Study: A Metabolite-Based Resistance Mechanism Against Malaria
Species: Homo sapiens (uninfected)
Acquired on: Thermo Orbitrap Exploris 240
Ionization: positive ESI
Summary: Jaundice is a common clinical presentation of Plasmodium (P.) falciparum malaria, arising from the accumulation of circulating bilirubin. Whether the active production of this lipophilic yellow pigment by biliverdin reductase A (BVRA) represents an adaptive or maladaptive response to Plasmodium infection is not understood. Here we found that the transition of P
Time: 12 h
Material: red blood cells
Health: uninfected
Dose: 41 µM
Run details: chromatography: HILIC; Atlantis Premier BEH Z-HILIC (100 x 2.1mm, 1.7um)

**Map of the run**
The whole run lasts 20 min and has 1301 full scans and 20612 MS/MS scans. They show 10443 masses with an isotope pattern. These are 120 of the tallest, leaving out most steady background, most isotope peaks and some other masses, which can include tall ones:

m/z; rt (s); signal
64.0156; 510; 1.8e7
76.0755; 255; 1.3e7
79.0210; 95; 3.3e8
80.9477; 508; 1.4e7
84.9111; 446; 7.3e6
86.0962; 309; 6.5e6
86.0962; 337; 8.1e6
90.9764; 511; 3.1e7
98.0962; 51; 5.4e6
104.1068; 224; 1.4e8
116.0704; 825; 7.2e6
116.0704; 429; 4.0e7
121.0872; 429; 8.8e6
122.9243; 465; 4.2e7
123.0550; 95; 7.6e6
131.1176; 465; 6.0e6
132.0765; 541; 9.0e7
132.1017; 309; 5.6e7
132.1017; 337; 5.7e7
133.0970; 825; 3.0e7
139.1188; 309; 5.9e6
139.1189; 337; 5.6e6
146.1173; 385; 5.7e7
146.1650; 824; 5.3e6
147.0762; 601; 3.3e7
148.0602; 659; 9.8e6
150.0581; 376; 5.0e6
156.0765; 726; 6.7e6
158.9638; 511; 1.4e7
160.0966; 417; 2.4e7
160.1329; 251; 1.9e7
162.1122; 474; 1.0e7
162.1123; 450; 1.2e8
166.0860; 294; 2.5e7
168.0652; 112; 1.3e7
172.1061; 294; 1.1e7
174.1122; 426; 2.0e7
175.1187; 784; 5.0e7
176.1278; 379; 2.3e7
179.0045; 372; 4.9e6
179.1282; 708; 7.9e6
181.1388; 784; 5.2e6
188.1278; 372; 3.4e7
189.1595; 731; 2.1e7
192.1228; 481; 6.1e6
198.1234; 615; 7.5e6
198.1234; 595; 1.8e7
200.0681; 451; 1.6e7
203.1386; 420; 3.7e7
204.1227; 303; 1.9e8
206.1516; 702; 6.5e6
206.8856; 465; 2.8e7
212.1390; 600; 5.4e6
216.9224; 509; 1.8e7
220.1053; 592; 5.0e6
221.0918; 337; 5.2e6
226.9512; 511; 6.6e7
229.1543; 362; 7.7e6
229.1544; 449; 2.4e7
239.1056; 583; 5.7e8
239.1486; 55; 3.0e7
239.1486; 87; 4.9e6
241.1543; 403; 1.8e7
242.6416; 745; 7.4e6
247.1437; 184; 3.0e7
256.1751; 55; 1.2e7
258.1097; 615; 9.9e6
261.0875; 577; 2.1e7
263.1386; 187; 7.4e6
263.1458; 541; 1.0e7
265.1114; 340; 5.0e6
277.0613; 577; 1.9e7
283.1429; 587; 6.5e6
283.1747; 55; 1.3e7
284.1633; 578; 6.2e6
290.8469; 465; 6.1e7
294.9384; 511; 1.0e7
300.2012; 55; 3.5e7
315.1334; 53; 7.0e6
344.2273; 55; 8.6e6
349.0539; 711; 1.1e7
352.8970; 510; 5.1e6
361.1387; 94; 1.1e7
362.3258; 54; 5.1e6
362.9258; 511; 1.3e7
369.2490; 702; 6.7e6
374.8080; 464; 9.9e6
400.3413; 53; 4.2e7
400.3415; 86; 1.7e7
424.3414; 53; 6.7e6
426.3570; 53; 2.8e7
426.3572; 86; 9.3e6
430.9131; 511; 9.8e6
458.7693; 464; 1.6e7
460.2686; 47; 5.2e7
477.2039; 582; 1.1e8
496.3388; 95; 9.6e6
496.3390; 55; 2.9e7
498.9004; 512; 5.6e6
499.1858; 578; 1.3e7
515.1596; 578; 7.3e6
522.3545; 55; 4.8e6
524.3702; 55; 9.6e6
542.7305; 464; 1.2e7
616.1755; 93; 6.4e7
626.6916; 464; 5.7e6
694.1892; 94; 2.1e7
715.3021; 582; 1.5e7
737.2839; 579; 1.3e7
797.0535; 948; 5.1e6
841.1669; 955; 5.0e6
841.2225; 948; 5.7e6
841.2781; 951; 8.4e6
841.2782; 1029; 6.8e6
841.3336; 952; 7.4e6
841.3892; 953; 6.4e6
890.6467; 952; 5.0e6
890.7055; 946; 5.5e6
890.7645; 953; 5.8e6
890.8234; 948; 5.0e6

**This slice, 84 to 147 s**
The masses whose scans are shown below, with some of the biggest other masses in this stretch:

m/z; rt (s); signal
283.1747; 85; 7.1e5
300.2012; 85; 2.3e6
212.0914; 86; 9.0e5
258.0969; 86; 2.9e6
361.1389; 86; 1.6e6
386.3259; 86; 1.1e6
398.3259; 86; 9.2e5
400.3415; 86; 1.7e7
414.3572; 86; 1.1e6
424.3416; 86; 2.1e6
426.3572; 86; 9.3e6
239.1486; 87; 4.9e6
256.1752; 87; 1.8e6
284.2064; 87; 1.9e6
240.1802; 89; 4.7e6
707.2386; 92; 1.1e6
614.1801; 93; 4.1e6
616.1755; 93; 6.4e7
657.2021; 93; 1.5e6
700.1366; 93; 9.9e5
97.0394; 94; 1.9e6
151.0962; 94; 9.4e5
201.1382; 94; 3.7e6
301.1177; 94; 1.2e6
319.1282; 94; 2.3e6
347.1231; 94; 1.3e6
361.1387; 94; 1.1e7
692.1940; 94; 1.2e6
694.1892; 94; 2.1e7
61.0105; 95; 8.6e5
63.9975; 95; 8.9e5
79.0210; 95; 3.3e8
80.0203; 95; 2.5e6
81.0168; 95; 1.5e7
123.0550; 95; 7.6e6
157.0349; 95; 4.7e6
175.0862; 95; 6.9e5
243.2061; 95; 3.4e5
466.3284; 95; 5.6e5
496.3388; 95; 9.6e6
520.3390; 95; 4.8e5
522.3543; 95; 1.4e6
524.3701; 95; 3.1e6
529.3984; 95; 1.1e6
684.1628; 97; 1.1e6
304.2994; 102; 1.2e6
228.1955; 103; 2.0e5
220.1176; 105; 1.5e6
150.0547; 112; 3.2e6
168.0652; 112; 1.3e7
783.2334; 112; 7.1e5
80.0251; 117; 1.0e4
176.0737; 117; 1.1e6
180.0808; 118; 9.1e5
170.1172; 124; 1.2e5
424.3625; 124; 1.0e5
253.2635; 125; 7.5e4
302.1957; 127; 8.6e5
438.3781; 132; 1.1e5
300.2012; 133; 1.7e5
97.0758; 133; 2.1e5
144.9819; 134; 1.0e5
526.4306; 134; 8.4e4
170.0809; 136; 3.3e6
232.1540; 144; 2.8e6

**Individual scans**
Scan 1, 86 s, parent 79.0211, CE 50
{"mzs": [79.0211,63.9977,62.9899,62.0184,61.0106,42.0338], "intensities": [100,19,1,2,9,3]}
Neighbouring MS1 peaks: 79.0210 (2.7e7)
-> Likely Dimethyl sulfoxide, C[S+](C)[O-] (C2H6OS, [M+H]+). Estimated probability 0.89.
Peaks: 79.0211 = precursor; 61.0106 = C2H5S+ (loss of H2O)
Ranked candidates for C2H6OS [M+H]+: 89% Dimethyl sulfoxide, C[S+](C)[O-]; 11% not listed

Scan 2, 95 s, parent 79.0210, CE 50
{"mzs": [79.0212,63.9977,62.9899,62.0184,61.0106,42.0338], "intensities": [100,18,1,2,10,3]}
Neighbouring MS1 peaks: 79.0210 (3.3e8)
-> Likely Dimethyl sulfoxide, C[S+](C)[O-] (C2H6OS, [M+H]+). Estimated probability 0.89.
Peaks: 79.0212 = precursor; 62.9899 = CH3OS+ (loss of CH4); 61.0106 = C2H5S+ (loss of H2O)
Ranked candidates for C2H6OS [M+H]+: 89% Dimethyl sulfoxide, C[S+](C)[O-]; 11% not listed

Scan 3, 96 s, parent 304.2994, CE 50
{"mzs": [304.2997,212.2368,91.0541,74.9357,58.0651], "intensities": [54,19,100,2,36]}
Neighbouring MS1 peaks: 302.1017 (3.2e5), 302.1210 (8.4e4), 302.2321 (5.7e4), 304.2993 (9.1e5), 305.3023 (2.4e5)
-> [M]+ of C21H38N: Benzododecinium, CCCCCCCCCCCC[N+](C)(C)Cc1ccccc1, or an isomer much like it. Estimated probability 0.97. Likely class: Benzene and substituted derivatives.
Peaks: 304.2997 = precursor; 212.2368 = C14H30N+ (loss of C7H8); 91.0541 = C7H7+; 58.0651 = C3H8N+

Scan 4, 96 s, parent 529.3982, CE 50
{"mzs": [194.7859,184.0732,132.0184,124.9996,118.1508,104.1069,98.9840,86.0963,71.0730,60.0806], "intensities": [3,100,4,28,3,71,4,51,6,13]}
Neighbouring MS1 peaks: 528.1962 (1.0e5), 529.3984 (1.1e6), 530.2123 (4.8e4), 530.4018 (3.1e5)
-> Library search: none. No formula scored well. By mass alone: 104.1069 C5H14NO+, 86.0963 C5H12N+, 60.0806 C3H10N+. Possible markers: 104.1069 (choline).

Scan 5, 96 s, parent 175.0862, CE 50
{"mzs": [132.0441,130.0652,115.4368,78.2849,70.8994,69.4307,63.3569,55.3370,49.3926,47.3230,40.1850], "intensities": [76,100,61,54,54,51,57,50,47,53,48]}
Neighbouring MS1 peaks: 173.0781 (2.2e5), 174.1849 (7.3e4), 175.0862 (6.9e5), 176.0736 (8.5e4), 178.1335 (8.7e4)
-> Likely formula C10H10N2O ([M+H]+, ion C10H11N2O+). Much of the strong signal is not assigned to this ion.

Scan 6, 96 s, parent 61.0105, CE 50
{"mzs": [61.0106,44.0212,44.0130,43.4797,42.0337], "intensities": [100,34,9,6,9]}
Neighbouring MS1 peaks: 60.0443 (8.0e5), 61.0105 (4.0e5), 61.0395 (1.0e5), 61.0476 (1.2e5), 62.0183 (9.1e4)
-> Appears at about the same time as scan 1, which has this ion among its fragments, so it may be a piece broken off in the ion source. From this scan alone: Composition C2H5S+; not identified further. Another ion of the same compound would help confirm this.

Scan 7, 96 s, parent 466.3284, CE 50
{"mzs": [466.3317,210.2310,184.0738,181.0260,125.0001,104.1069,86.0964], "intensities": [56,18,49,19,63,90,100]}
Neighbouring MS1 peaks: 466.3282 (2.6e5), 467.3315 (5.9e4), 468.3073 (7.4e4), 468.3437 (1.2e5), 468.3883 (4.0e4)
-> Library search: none. No formula scored well. By mass alone: 104.1069 C5H14NO+, 86.0964 C5H12N+. Possible markers: 104.1069 (choline).

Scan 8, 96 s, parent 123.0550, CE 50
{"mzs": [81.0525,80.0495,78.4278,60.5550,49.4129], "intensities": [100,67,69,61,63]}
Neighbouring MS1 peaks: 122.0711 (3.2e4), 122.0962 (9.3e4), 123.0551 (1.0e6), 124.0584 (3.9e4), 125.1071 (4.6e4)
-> Composition C6H7N2O+; not identified further. This scan alone may not settle the call. Much of the strong signal is not assigned to this ion.

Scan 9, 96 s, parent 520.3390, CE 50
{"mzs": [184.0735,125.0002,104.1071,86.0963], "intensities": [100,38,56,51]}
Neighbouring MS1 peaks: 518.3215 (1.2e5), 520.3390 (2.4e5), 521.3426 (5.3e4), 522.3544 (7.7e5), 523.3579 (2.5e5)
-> Likely formula C26H50NO7P ([M+H]+, ion C26H51NO7P+). Estimated probability 0.98. Likely class: Glycerophospholipids.
Peaks: 184.0735 = C5H15NO4P+; 125.0002 = C2H6O4P+; 104.1071 = C5H14NO+; 86.0963 = C5H12N+

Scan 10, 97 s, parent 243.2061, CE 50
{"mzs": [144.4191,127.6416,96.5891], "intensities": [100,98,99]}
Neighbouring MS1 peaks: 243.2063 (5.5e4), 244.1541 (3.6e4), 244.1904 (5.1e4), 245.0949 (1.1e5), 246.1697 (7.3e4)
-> Best ion formula, uncertain: C13H27N2O2+. Another ion of the same compound would help confirm this. Much of the strong signal is not assigned to this ion.

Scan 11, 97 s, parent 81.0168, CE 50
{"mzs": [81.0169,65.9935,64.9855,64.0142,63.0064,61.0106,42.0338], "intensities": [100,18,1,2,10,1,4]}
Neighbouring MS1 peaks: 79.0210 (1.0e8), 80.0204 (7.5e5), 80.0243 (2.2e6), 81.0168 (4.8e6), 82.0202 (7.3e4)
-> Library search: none. No formula scored well. Precursor loses H2O to 63.0064. By mass alone: 42.0338 C2H4N+.

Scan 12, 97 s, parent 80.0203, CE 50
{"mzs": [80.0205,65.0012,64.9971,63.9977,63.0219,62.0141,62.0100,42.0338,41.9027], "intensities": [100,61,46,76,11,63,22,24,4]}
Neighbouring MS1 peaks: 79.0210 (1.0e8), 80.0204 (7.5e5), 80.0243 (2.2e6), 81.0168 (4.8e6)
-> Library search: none. No formula scored well. The spectrum may be mixed.

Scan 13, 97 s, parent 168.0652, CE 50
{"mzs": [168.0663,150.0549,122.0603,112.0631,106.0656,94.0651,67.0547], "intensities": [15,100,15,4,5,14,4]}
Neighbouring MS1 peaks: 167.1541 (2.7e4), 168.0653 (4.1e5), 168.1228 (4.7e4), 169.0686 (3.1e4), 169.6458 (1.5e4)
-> Likely formula C8H9NO3 ([M+H]+, ion C8H10NO3+). Estimated probability 1.00. Likely class: Pyridines and derivatives.
Peaks: 168.0663 = precursor; 150.0549 = C8H8NO2+ (loss of H2O); 122.0603 = C7H8NO+ (loss of CH2O2); 106.0656 = C7H8N+ (loss of CH2O3); 94.0651 = C6H8N+ (loss of C2H2O3)
Ranked candidates for C8H9NO3 [M+H]+: 15% Pyridoxal, Cc1ncc(CO)c(C=O)c1O; 85% not listed

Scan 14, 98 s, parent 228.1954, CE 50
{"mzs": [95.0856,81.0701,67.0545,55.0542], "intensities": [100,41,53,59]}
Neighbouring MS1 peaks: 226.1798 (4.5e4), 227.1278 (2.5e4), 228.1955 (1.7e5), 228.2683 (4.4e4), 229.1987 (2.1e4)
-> Composition C13H26NO2+; not identified further. Estimated probability 1.00.
Peaks: 95.0856 = C7H11+; 81.0701 = C6H9+; 67.0545 = C5H7+; 55.0542 = C4H7+

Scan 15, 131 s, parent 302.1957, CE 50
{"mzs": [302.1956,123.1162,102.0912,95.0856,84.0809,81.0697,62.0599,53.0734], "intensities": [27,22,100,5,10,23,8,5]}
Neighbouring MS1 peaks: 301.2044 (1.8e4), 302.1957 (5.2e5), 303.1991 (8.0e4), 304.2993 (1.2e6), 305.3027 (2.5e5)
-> Tentatively CC1(C)CC(OC(=O)CCC(=O)O)CC(C)(C)N1CCO (C15H27NO5, [M+H]+). Estimated probability 0.64.
Peaks: 302.1956 = precursor; 123.1162 = C9H15+; 102.0912 = C5H12NO+; 95.0856 = C7H11+; 84.0809 = C5H10N+; 81.0697 = C6H9+; 62.0599 = C2H8NO+
Ranked candidates for C15H27NO5 [M+H]+: 64% CC1(C)CC(OC(=O)CCC(=O)O)CC(C)(C)N1CCO; 5% CC1(C)CC(O)CC(C)(C)N1CCOC(=O)CCC(=O)O; 4% CCON1C(C)(C)CC(OC(=O)CCC(=O)O)CC1(C)C; 3% CC(O)N1C(C)(C)CC(OC(=O)CCC(=O)O)CC1(C)C; 24% not listed

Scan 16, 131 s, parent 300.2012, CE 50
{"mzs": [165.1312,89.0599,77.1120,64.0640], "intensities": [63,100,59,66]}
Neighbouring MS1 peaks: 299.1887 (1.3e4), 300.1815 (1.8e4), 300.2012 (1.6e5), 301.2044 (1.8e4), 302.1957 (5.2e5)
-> Composition C12H30NO7+; not identified further. Another ion of the same compound would help confirm this. Much of the strong signal is not assigned to this ion.

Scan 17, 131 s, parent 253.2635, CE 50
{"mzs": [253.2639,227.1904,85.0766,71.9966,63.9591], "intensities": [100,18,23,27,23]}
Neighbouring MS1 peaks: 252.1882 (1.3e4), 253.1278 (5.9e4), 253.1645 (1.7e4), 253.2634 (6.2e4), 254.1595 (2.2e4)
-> Best ion formula, uncertain: C16H33N2+. This scan alone may not settle the call. The spectrum may be mixed.

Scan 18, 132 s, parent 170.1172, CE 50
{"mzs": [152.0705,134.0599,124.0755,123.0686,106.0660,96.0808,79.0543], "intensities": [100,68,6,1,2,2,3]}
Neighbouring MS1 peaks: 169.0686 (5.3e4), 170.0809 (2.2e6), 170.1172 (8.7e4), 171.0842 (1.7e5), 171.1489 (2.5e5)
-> Best ion formula, uncertain: C9H16NO2+. This scan alone may not settle the call. Much of the strong signal is not assigned to this ion. The spectrum may be mixed.

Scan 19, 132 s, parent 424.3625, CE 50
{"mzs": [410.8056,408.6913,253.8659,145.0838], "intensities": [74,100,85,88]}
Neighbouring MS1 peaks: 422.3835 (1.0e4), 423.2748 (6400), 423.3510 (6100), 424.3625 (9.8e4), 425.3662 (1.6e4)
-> Best ion formula, uncertain: C22H50NO6+. This scan alone may not settle the call. Much of the strong signal is not assigned to this ion.

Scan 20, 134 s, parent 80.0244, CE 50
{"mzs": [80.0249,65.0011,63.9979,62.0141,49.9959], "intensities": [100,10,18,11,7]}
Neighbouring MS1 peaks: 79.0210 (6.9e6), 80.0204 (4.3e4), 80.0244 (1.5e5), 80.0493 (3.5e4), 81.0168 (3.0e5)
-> Composition C2H7OS+; not identified further. What was isolated is the M+1 isotope of that ion.

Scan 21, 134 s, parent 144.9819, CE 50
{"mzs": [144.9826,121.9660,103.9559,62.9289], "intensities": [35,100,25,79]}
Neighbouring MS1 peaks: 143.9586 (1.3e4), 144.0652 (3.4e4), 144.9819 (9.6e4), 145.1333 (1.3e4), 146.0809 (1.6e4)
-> Reads as inorganic or metal-containing ion. This scan alone may not settle the call. Estimated probability 0.78.

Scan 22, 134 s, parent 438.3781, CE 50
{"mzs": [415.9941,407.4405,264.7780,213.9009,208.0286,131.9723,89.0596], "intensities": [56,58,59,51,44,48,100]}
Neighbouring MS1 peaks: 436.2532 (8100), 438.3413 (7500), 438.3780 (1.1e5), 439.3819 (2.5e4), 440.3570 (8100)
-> Best ion formula, uncertain: C23H52NO6+. This scan alone may not settle the call. Much of the strong signal is not assigned to this ion.

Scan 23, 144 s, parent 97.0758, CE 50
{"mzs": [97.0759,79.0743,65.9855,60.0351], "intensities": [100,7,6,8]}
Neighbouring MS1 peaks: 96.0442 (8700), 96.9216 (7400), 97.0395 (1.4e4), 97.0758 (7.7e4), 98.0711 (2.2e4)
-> Best ion formula, uncertain: C5H9N2+.

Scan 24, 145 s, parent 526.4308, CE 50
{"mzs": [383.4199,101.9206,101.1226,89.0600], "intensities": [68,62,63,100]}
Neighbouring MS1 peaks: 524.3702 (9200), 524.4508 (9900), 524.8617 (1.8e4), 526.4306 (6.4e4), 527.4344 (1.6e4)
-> Best ion formula, uncertain: C27H60NO8+. This scan alone may not settle the call.

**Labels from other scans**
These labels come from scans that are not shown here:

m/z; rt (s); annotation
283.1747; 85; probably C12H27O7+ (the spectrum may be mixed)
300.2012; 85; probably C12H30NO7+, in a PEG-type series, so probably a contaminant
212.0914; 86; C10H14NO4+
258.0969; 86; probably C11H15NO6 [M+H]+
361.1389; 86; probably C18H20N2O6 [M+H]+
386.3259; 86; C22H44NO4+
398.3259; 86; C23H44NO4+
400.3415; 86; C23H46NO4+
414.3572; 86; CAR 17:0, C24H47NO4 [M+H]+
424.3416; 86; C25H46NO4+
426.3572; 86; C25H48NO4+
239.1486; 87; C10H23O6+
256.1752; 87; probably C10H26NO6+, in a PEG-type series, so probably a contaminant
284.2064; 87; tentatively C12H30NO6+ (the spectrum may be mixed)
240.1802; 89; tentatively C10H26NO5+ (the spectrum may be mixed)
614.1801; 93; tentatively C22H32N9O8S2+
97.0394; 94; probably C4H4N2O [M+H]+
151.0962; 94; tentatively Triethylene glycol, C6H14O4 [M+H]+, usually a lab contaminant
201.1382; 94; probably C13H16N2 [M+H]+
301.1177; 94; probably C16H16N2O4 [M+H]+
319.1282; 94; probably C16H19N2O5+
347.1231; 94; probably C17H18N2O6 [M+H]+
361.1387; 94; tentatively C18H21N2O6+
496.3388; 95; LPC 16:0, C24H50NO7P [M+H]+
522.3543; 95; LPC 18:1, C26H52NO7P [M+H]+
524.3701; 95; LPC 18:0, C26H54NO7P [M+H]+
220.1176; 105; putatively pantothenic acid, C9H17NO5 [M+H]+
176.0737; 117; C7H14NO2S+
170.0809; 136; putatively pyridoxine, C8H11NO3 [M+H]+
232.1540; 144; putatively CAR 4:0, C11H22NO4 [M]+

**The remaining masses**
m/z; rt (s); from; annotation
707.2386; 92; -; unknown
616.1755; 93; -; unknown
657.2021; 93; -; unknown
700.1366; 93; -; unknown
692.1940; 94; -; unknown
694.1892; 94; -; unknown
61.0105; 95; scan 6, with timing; C2H5S+, probably an in-source fragment of the molecule that gives 79.0210 (likely Dimethyl sulfoxide), usually a lab contaminant
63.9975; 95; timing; probably an in-source fragment of the molecule that gives 79.0210 (likely Dimethyl sulfoxide), usually a lab contaminant
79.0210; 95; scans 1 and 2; likely Dimethyl sulfoxide, C2H6OS [M+H]+, usually a lab contaminant
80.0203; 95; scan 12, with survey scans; probably an isotope peak of 79.0210
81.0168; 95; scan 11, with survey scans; probably an isotope peak of 79.0210
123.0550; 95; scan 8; probably C6H7N2O+ (the spectrum may be mixed)
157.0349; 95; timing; probably [2M+H]+ of the molecule that gives 79.0210 (likely Dimethyl sulfoxide), usually a lab contaminant
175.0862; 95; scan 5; probably C10H10N2O [M+H]+ (the spectrum may be mixed)
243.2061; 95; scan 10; tentatively C13H27N2O2+ (the spectrum may be mixed)
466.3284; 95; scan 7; unknown
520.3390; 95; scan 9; probably C26H50NO7P [M+H]+
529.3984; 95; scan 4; unknown
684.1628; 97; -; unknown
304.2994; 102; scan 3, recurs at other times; Benzododecinium or an isomer, C21H38N [M]+, usually a lab contaminant (perhaps background, or a peak's tail)
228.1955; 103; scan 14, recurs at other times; C13H26NO2+ (perhaps background, or a peak's tail)
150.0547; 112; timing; probably [M+H-H2O]+ of the molecule that gives 168.0652 (C8H9NO3)
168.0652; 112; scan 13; probably C8H9NO3 [M+H]+
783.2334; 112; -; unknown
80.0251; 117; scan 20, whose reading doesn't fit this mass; unknown
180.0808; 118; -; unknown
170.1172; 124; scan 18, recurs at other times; tentatively C9H16NO2+ (the spectrum may be mixed) (perhaps background, or a peak's tail)
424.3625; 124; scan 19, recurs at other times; tentatively C22H50NO6+ (the spectrum may be mixed) (perhaps background, or a peak's tail)
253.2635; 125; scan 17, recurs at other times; tentatively C16H33N2+ (the spectrum may be mixed) (perhaps background, or a peak's tail)
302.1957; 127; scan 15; tentatively CC1(C)CC(OC(=O)CCC(=O)O)CC(C)(C)N1CCO, C15H27NO5 [M+H]+, usually a lab contaminant
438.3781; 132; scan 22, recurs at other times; tentatively C23H52NO6+ (the spectrum may be mixed) (perhaps background, or a peak's tail)
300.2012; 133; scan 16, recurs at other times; probably C12H30NO7+ (the spectrum may be mixed) (perhaps background, or a peak's tail)
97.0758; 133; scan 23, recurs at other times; tentatively C5H9N2+ (perhaps background, or a peak's tail)
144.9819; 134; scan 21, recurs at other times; probably an inorganic or metal-containing ion (perhaps background, or a peak's tail)
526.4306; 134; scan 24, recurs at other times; tentatively C27H60NO8+ (perhaps background, or a peak's tail)

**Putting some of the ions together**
- At 95 s, 4 masses probably come from one molecule, likely Dimethyl sulfoxide (C2H6OS), usually a lab contaminant: 79.0210 [M+H]+, 157.0349 [2M+H]+, 61.0105 fragment and 63.9975 fragment.
- At 112 s, 2 masses probably come from one molecule, C8H9NO3: 168.0652 [M+H]+ and 150.0547 [M+H-H2O]+.